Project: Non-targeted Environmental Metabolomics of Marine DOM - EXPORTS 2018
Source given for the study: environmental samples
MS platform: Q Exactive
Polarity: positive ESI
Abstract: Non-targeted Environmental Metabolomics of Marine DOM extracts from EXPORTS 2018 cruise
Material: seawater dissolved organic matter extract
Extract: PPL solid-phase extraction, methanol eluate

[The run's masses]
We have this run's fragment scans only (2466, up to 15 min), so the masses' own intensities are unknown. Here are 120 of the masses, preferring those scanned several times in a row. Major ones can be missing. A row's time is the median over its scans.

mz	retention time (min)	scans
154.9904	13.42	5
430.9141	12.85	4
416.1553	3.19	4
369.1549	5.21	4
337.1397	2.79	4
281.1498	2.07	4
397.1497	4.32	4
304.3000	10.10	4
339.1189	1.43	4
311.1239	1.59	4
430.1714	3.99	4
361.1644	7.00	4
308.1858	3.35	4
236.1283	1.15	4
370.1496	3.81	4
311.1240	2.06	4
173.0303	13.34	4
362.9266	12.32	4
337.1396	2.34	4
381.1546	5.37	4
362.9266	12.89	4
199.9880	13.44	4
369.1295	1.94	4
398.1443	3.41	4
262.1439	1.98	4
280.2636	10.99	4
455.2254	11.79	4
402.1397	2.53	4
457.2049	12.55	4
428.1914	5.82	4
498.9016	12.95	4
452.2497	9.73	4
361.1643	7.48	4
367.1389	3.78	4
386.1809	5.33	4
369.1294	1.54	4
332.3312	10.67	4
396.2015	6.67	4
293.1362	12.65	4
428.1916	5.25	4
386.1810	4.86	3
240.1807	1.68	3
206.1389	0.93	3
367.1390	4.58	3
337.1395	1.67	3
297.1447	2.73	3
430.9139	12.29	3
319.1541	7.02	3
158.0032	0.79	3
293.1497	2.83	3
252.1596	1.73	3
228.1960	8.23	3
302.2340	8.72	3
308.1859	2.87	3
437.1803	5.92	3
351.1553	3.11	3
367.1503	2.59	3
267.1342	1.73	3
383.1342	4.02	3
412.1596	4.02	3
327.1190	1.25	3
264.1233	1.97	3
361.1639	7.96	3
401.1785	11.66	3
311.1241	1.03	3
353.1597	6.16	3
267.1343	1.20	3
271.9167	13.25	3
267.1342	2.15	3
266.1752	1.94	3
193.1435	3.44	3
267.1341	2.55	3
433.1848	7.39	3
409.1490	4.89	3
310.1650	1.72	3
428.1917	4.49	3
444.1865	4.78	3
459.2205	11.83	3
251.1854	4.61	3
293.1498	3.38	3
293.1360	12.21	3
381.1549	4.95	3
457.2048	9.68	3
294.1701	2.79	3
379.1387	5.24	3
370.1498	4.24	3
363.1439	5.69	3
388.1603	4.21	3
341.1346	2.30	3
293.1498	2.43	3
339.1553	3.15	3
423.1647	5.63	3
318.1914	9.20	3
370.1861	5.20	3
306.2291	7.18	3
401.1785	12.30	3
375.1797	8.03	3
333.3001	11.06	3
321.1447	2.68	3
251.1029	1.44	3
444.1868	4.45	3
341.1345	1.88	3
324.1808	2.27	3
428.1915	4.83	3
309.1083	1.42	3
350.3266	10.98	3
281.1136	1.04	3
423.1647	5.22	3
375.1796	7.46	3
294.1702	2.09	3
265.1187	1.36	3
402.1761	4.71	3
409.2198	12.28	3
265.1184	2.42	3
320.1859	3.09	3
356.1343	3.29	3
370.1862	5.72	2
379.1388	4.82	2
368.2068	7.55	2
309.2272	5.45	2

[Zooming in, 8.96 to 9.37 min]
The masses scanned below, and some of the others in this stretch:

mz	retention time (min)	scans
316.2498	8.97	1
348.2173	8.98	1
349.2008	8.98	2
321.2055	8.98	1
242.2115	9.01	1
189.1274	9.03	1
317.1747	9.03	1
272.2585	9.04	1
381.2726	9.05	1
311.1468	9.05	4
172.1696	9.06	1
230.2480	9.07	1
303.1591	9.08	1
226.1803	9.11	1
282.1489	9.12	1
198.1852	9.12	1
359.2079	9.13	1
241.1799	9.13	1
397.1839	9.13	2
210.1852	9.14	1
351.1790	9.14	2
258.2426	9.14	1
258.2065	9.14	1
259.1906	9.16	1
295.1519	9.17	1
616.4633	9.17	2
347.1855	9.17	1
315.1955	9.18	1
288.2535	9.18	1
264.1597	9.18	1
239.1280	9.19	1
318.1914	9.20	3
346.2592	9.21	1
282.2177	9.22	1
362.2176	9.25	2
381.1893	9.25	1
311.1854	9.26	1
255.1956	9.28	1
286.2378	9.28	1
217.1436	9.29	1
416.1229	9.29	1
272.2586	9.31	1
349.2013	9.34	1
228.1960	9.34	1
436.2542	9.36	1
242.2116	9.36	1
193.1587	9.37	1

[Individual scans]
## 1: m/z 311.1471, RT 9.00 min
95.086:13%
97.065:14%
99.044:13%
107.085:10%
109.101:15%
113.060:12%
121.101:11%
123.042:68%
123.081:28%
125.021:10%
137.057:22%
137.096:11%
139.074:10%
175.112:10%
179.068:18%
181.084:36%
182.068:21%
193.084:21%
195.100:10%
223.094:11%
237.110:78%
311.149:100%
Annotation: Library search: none. Formula: undetermined. Small ions: 123.081 C8H11O+, 109.101 C8H13+, 99.044 C5H7O2+, 97.065 C6H9O+, 95.086 C7H11+.

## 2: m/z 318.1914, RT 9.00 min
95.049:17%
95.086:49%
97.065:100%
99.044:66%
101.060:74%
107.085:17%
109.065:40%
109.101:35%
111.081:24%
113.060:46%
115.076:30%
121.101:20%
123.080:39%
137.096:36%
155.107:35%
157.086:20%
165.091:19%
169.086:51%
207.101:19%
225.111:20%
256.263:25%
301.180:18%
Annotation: Assigned ions: 101.060 C5H9O2+, 97.065 C6H9O+. C15H28NO6+; most likely C15H24O6 as [M+NH4]+. No structure assigned. (p = 0.90)

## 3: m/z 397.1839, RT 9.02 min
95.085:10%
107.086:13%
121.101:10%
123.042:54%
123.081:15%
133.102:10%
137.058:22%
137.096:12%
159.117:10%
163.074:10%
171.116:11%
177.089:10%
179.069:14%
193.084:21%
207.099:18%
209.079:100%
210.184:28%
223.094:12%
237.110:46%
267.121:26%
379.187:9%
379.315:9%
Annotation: Assigned product ions: 209.079 C9H14NaO4+, 123.042 C5H8NaO2+. C18H30NaO8+; most likely C18H30O8 as [M+Na]+. No structure assigned. (p = 0.86)

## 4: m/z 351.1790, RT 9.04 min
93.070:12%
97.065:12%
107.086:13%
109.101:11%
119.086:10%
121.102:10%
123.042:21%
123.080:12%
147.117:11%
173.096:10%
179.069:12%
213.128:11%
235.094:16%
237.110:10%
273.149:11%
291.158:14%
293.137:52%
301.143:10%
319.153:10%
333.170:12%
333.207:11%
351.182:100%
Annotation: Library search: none. Formula: undetermined. Mass differences fit H2O to 333.170, CH4O to 319.153, C2H4O2 to 291.158. Small ions: 123.080 C8H11O+, 109.101 C8H13+, 107.086 C8H11+, 97.065 C6H9O+, 93.070 C7H9+.

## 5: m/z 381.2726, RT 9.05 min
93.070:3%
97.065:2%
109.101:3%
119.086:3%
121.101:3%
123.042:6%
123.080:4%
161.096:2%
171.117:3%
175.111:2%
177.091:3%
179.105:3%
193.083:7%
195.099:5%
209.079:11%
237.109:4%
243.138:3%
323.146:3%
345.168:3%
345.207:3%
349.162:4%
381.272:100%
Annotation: C19H38N2NaO4+; most likely C19H38N2O4 as [M+Na]+. No structure assigned. This ion alone may not settle the call. (p = 0.79)

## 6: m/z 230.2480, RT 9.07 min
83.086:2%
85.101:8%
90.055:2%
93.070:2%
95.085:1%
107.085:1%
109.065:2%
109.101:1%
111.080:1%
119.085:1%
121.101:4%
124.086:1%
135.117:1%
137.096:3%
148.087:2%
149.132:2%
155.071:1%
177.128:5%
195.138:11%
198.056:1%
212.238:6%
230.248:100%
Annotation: Tentative composition C14H32NO+.

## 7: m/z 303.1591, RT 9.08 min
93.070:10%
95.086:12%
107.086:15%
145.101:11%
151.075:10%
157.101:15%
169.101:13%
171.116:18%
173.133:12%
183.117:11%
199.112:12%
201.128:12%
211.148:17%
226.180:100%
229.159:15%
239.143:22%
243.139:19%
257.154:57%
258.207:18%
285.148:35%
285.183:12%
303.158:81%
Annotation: Fragments: 285.148 C18H21O3+, 257.154 C17H21O2+. Ion formula C18H23O4+; adduct and structure open. (p = 1.00)

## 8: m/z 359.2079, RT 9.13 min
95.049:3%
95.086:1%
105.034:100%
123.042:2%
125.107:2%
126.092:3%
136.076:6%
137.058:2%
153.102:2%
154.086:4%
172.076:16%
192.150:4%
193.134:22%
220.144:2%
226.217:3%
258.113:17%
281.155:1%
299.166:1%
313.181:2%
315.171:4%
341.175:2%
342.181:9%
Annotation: Fragments: 193.134 C11H17N2O+, 105.034 C7H5O+. Tentative composition C19H27N4O3+. (p = 0.65)

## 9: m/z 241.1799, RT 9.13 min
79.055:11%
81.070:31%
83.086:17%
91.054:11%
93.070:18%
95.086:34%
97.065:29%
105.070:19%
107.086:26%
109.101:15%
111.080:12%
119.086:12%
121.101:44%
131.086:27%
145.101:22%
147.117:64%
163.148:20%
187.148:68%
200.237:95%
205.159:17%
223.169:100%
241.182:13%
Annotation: Peaks explained: 223.169 C14H23O2+, 187.148 C14H19+. Tentatively the lipid FA 14:2;O (C14H24O3, [M+H]+). (p = 0.51)

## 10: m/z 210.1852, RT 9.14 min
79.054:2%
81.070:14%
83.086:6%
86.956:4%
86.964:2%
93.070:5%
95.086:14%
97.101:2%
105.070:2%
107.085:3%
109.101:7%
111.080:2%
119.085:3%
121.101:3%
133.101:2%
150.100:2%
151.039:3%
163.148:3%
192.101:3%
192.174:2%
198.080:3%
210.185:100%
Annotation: Assigned ions: 109.101 C8H13+, 95.086 C7H11+, 83.086 C6H11+, 81.070 C6H9+. Ion formula C13H24NO+; adduct and structure open. (p = 1.00)

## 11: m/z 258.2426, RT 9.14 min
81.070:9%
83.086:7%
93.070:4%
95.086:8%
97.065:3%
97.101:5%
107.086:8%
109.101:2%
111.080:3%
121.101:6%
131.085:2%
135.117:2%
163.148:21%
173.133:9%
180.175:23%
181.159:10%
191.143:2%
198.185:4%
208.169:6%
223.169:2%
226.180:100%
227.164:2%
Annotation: Peaks explained: 181.159 C12H21O+, 180.175 C12H22N+, 163.148 C12H19+, 107.086 C8H11+, 95.086 C7H11+, 81.070 C6H9+. Ion formula C15H32NO2+; adduct and structure open. Some main peaks are unassigned, so the spectrum may be mixed.

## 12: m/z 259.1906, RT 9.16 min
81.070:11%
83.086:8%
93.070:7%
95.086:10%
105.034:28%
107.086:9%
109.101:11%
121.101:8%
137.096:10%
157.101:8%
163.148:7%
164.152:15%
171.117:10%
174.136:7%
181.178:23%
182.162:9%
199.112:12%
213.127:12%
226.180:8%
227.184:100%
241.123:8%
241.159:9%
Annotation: Assigned ions: 109.101 C8H13+, 105.034 C7H5O+, 81.070 C6H9+. Tentative composition C14H27O4+.

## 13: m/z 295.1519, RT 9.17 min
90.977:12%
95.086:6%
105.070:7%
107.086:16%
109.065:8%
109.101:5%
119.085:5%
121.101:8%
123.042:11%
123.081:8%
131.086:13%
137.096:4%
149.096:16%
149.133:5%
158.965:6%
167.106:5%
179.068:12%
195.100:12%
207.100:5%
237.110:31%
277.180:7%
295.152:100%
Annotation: C14H24NaO5+; most likely C14H24O5 as [M+Na]+. No structure assigned. A better scan would help confirm this. (p = 0.71)

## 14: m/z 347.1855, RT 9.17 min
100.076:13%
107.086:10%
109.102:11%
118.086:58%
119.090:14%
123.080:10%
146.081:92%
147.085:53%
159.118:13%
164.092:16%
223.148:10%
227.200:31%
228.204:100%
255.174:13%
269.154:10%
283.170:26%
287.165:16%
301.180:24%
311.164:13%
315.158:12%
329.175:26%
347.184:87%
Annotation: Fragment formulas: 329.175 C20H25O4+, 301.180 C19H25O3+, 287.165 C18H23O3+, 283.170 C19H23O2+. Tentative composition C20H27O5+.

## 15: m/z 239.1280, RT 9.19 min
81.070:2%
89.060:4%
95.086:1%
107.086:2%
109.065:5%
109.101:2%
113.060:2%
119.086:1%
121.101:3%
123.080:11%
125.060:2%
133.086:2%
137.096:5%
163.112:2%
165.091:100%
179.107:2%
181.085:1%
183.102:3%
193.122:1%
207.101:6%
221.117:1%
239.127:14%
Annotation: Peaks explained: 207.101 C12H15O3+, 165.091 C10H13O2+, 137.096 C9H13O+, 123.080 C8H11O+. C13H19O4+; most likely C13H18O4 as [M+H]+. No structure assigned. (p = 0.76)

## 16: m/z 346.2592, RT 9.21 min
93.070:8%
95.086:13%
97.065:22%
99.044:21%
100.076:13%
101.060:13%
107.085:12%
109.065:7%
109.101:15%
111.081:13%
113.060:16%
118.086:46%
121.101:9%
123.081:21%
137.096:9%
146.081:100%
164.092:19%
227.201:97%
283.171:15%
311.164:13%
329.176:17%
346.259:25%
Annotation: C18H36NO5+; most likely C18H35NO5 as [M+H]+. No structure assigned. (p = 0.97)

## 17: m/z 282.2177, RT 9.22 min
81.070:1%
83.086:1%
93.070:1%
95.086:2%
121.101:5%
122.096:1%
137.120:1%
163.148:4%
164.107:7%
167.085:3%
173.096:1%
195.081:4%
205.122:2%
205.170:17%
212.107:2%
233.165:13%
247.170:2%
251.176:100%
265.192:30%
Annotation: Assigned product ions: 265.192 C15H25N2O2+, 251.176 C14H23N2O2+, 233.165 C14H21N2O+, 205.170 C13H21N2+, 164.107 C10H14NO+, 121.101 C9H13+. C15H28N3O2+; most likely C15H24N2O2 as [M+NH4]+. No structure assigned. (p = 0.78)

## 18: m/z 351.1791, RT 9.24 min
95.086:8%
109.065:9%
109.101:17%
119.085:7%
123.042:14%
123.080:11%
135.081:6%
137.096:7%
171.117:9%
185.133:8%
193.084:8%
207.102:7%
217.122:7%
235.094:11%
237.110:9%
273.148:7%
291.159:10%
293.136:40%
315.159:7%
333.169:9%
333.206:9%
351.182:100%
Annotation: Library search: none. Formula: undetermined. Mass differences fit H2O to 333.169, C2H4O2 to 291.159, C6H12O6 to 171.117. Small ions: 171.117 C13H15+, 123.080 C8H11O+, 109.101 C8H13+, 109.065 C7H9O+, 95.086 C7H11+.

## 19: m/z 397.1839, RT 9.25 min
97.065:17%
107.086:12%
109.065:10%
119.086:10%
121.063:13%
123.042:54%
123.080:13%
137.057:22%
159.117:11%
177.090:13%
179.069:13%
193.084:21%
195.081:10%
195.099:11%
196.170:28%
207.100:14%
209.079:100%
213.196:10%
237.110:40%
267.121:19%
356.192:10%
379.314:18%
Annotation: Peaks explained: 209.079 C9H14NaO4+, 123.042 C5H8NaO2+. C18H30NaO8+; most likely C18H30O8 as [M+Na]+. No structure assigned. (p = 0.83)

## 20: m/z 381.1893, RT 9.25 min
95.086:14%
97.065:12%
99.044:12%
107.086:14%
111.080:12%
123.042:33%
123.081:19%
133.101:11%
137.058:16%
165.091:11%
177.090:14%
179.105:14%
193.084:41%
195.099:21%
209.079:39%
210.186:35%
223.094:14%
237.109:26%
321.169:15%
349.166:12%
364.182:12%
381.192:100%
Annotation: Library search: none. Formula: undetermined. Mass differences fit C2H4O2 to 321.169. Small ions: 123.081 C8H11O+, 107.086 C8H11+, 99.044 C5H7O2+, 97.065 C6H9O+, 95.086 C7H11+.

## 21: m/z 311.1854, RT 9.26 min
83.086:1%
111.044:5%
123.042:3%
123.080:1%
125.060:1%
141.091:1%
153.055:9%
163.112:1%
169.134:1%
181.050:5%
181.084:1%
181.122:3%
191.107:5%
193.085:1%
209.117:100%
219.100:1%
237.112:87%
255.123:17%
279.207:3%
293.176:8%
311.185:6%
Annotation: C17H27O5+; most likely C17H26O5 as [M+H]+. No structure assigned. (p = 0.83)

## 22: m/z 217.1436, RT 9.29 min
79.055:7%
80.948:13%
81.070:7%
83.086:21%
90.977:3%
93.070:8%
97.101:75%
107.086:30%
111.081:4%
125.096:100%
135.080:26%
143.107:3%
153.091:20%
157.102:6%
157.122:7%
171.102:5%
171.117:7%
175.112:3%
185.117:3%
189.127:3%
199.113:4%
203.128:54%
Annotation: Assigned product ions: 203.128 C10H19O4+, 135.080 C9H11O+, 125.096 C8H13O+, 107.086 C8H11+, 97.101 C7H13+, 83.086 C6H11+. Likely Dimethyl azelate, COC(=O)CCCCCCCC(=O)OC (C11H20O4, [M+H]+). (p = 0.71). Class: Fatty Acyls.
Ranked candidates for C11H20O4 [M+H]+: Dimethyl azelate, COC(=O)CCCCCCCC(=O)OC, p=71% | 10-Methoxy-10-oxodecanoic acid, COC(=O)CCCCCCCCC(=O)O, p=4% | something else, p=25%

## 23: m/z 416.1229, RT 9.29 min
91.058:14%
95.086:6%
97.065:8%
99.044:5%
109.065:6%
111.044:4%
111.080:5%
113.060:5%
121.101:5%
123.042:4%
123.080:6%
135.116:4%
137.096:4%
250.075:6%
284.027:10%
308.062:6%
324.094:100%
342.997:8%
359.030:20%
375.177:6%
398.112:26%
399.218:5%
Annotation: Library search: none. Formula: undetermined. Mass differences fit H2O to 398.112. Small ions: 123.080 C8H11O+, 109.065 C7H9O+, 97.065 C6H9O+, 95.086 C7H11+.

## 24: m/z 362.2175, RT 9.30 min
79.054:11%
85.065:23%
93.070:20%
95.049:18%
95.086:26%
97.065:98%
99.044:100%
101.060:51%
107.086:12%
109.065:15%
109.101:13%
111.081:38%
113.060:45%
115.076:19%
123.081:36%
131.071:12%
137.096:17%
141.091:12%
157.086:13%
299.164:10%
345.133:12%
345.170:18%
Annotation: Assigned product ions: 99.044 C5H7O2+, 97.065 C6H9O+. C17H32NO7+; most likely C17H28O7 as [M+NH4]+. No structure assigned. (p = 0.76)

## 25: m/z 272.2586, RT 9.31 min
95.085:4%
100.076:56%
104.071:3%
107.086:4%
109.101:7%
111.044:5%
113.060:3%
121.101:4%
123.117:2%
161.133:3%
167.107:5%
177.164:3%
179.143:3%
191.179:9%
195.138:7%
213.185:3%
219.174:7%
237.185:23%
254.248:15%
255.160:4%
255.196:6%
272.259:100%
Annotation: Fragment formulas: 254.248 C16H32NO+, 100.076 C5H10NO+. C16H34NO2+; most likely C16H33NO2 as [M+H]+. No structure assigned. (p = 0.83)

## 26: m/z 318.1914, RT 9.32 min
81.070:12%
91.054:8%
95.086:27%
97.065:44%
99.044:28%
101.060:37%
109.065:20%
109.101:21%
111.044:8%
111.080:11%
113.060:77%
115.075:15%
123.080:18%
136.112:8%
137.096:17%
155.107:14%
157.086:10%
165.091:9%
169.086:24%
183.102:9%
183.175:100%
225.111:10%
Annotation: Fragments: 183.175 C12H23O+, 113.060 C6H9O2+, 101.060 C5H9O2+, 97.065 C6H9O+. C15H28NO6+; most likely C15H24O6 as [M+NH4]+. No structure assigned. (p = 0.84)

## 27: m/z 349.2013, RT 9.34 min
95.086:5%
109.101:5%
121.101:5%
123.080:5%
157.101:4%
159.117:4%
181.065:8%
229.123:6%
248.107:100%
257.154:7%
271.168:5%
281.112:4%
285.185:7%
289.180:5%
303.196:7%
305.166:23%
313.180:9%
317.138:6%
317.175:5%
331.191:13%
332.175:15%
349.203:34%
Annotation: Assigned ions: 331.191 C20H27O4+, 313.180 C20H25O3+, 303.196 C19H27O3+, 285.185 C19H25O2+, 257.154 C17H21O2+, 181.065 C13H9O+. C20H29O5+; most likely C20H28O5 as [M+H]+. No structure assigned. Some main peaks are unassigned, so the spectrum may be mixed.

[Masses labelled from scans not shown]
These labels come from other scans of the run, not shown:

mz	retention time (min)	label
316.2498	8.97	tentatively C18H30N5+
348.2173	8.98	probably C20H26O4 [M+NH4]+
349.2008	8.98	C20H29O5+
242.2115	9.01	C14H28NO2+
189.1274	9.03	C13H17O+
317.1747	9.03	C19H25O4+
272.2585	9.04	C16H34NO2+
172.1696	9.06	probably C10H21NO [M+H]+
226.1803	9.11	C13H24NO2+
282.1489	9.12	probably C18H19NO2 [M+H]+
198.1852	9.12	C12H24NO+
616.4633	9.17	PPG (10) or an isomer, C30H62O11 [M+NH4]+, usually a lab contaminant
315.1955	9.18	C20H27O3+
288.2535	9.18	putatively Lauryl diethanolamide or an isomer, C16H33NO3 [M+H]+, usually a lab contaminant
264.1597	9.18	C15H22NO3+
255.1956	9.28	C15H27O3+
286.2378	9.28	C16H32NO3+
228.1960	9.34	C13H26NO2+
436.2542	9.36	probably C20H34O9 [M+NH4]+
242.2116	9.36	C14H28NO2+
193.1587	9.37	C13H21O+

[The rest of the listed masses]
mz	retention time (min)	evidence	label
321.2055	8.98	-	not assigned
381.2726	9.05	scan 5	probably C19H38N2O4 [M+Na]+
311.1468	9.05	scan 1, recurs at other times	not assigned (perhaps background, or a peak's tail)
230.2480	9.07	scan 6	tentatively C14H32NO+
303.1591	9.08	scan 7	C18H23O4+
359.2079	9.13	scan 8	tentatively C19H27N4O3+
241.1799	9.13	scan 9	tentatively FA 14:2;O, C14H24O3 [M+H]+
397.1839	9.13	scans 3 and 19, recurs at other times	probably C18H30O8 [M+Na]+ (perhaps background, or a peak's tail)
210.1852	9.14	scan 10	C13H24NO+
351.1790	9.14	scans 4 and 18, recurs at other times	not assigned (perhaps background, or a peak's tail)
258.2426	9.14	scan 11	probably C15H32NO2+ (the spectrum may be mixed)
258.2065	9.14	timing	probably [M+NH4]+ of the molecule that gives 241.1799 (tentatively FA 14:2;O)
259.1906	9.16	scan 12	tentatively C14H27O4+
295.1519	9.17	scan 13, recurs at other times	probably C14H24O5 [M+Na]+ (perhaps background, or a peak's tail)
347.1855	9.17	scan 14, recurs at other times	tentatively C20H27O5+ (perhaps background, or a peak's tail)
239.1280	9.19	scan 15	probably C13H18O4 [M+H]+
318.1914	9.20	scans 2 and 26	probably C15H24O6 [M+NH4]+
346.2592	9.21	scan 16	probably C18H35NO5 [M+H]+
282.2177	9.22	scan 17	probably C15H24N2O2 [M+NH4]+
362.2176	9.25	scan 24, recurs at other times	probably C17H28O7 [M+NH4]+ (perhaps background, or a peak's tail)
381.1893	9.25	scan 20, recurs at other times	not assigned (perhaps background, or a peak's tail)
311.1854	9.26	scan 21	probably C17H26O5 [M+H]+
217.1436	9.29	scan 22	likely Dimethyl azelate, C11H20O4 [M+H]+
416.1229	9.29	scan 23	not assigned
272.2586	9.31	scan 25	probably C16H33NO2 [M+H]+
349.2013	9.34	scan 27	probably C20H28O5 [M+H]+ (the spectrum may be mixed)

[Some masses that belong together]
- At 9.13 min, 2 masses probably come from one molecule, tentatively FA 14:2;O (C14H24O3): 241.1799 [M+H]+ and 258.2065 [M+NH4]+.